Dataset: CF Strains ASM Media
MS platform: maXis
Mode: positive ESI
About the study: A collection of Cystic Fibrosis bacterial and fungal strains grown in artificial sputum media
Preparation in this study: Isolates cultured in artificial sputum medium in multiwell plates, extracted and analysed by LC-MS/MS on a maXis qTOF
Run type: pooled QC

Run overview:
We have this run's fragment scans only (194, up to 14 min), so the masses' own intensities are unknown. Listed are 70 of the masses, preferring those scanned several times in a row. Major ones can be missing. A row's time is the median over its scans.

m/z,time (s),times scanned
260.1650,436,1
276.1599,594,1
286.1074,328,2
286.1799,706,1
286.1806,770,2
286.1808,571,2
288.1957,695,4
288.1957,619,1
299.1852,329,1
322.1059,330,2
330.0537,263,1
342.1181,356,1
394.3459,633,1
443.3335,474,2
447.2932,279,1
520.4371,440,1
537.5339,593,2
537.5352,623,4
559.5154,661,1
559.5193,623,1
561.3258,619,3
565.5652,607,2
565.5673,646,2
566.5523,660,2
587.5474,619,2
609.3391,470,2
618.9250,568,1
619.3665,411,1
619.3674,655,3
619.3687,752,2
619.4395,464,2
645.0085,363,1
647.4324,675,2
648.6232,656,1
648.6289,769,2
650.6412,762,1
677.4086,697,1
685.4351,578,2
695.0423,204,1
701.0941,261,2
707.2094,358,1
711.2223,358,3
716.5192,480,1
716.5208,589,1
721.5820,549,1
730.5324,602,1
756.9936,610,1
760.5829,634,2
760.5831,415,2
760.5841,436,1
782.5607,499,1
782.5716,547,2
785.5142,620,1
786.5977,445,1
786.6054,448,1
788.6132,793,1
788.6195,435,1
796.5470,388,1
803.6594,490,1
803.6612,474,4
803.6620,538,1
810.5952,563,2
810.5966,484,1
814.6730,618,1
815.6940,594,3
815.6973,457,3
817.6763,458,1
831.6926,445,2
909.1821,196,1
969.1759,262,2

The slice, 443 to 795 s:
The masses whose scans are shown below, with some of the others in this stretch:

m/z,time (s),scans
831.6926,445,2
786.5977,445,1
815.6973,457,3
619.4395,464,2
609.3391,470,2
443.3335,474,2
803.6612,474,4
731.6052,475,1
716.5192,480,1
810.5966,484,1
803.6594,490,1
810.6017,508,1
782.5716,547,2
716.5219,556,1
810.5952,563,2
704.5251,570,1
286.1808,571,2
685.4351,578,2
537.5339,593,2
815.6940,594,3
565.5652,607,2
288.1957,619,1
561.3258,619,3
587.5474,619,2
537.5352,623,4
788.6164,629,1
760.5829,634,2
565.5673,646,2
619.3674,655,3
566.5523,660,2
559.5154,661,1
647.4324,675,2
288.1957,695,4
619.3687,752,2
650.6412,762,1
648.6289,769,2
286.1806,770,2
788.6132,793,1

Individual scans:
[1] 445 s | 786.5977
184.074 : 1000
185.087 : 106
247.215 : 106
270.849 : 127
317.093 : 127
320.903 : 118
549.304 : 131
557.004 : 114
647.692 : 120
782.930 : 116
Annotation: Lipid: PC 36:2 (C44H84NO8P, [M+H]+).
Peak formulas, by exact mass:
  184.074 C5H15NO4P+

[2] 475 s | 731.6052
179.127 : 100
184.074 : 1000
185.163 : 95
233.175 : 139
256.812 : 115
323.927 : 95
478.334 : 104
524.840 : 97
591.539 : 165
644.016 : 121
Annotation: Fragments are those of a sphingomyelin. Mass fits SM 36:1;O2, C41H83N2O6P, as [M+H]+.
Peak formulas, by exact mass:
  184.074 C5H15NO4P+

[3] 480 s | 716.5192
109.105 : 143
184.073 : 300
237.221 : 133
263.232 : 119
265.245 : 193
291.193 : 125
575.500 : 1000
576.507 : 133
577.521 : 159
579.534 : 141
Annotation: Ion formula C39H75NO8P+; adduct and structure open. Class: Glycerophospholipids.
Peak formulas, by exact mass:
  579.534 C37H71O4+
  577.521 C37H69O4+
  575.500 C37H67O4+
  291.193 C18H27O3+
  237.221 C16H29O+
  184.073 C5H15NO4P+

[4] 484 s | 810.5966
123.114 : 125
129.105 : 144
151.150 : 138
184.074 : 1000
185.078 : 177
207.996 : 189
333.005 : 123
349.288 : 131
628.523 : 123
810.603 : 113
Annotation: [M+H]+ of PC 38:4, C46H84NO8P (rule-based lipid annotation). Only the total of carbons and double bonds is known.
Peak formulas, by exact mass:
  810.603 precursor
  184.074 C5H15NO4P+

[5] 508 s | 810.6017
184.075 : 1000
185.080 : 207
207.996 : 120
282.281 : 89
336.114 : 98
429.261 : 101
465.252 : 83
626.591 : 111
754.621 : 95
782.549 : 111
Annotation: [M+H]+ of PC 38:4, C46H84NO8P (rule-based lipid annotation).
Peak formulas, by exact mass:
  626.591 C42H76NO2+
  282.281 C18H36NO+
  184.075 C12H10NO+

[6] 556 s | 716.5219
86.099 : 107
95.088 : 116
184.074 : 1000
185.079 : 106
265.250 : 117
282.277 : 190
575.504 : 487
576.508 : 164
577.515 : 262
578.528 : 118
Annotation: Ion formula C39H75NO8P+; adduct and structure open. Class: Glycerophospholipids.
Peak formulas, by exact mass:
  575.504 C37H67O4+
  282.277 C18H36NO+
  184.074 C5H15NO4P+

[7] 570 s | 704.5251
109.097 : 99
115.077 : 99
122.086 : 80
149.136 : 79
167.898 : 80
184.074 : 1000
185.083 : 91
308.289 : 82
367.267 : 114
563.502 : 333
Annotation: Ion formula C38H75NO8P+; adduct and structure open. Class: Glycerophospholipids.
Peak formulas, by exact mass:
  563.502 C36H67O4+
  184.074 C5H15NO4P+

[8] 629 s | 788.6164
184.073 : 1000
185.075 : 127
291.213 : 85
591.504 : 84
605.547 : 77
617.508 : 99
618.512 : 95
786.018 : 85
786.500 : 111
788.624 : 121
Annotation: [M+H]+ of PC 36:1, C44H86NO8P (rule-based lipid annotation). Sum composition; the individual chains are not resolved.
Peak formulas, by exact mass:
  788.624 precursor
  291.213 C22H27+
  184.073 C5H15NO4P+

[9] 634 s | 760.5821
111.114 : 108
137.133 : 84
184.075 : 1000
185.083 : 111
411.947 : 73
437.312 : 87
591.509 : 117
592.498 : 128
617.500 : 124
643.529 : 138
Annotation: Lipid: PC 34:1 (C42H82NO8P, [M+H]+).
Peak formulas, by exact mass:
  643.529 C41H71O5+
  137.133 C10H17+

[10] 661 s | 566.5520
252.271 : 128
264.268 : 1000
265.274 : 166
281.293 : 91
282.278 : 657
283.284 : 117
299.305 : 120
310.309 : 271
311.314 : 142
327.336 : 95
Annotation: Level 3: Cer 18:1;O2/18:0 | C36H71NO3 | [M+H]+.
Peak formulas, by exact mass:
  310.309 C20H40NO+
  282.278 C18H36NO+
  264.268 C18H34N+
  252.271 C17H34N+

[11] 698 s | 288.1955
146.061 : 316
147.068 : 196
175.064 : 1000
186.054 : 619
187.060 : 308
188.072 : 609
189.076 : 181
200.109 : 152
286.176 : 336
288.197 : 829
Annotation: Ion formula C18H26NO2+; adduct and structure open. Class: Quinolines and derivatives.
Peak formulas, by exact mass:
  288.197 precursor
  200.109 C13H14NO+ loss of C5H12O
  188.072 C11H10NO2+
  146.061 C9H8NO+

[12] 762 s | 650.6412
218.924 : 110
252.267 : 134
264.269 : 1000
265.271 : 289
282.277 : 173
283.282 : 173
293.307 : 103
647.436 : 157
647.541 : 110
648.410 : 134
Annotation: Fragments are those of a ceramide. Mass fits Cer 18:1;O2/24:0, C42H83NO3, as [M+H]+. Double-bond positions are not determined.
Peak formulas, by exact mass:
  282.277 C18H36NO+
  264.269 C18H34N+
  252.267 C17H34N+

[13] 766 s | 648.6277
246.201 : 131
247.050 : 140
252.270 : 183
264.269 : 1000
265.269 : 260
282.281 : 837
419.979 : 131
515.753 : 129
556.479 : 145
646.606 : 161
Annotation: Cer 18:1;O2/24:1, C42H81NO3, [M+H]+; ceramide by its class-specific fragments.
Peak formulas, by exact mass:
  282.281 C18H36NO+
  264.269 C18H34N+
  252.270 C17H34N+

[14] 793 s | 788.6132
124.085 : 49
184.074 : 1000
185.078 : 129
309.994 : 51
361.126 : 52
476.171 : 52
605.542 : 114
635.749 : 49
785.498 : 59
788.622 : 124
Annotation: phosphatidylcholine; PC 36:1; C44H86NO8P; [M+H]+. Only the total of carbons and double bonds is known.
Peak formulas, by exact mass:
  788.622 precursor
  184.074 C5H15NO4P+

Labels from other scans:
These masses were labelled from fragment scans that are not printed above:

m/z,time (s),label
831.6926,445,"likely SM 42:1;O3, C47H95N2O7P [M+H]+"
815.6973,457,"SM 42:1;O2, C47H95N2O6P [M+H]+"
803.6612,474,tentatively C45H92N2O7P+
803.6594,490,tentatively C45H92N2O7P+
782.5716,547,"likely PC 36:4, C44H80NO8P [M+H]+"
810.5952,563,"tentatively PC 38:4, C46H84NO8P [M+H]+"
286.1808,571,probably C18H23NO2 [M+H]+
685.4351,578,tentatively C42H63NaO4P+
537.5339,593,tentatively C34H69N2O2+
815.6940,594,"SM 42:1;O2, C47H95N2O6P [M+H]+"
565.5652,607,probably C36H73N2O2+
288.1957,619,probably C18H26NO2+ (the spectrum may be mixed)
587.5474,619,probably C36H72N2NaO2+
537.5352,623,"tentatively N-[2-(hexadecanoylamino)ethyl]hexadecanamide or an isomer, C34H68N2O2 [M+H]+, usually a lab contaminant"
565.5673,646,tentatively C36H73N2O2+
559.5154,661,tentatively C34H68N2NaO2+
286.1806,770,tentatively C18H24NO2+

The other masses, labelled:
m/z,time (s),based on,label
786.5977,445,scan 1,"PC 36:2, C44H84NO8P [M+H]+"
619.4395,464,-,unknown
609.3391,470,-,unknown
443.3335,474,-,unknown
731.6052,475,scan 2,"SM 36:1;O2, C41H83N2O6P [M+H]+"
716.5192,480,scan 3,C39H75NO8P+
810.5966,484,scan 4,"PC 38:4, C46H84NO8P [M+H]+"
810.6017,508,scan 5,"PC 38:4, C46H84NO8P [M+H]+"
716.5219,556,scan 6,C39H75NO8P+
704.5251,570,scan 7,C38H75NO8P+
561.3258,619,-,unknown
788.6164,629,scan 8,"PC 36:1, C44H86NO8P [M+H]+"
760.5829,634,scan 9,"PC 34:1, C42H82NO8P [M+H]+"
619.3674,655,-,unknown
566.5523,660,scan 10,"Cer 18:1;O2/18:0, C36H71NO3 [M+H]+"
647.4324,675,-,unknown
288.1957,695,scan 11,C18H26NO2+
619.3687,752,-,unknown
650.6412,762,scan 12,"Cer 18:1;O2/24:0, C42H83NO3 [M+H]+"
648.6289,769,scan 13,"Cer 18:1;O2/24:1, C42H81NO3 [M+H]+"
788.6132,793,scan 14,"PC 36:1, C44H86NO8P [M+H]+"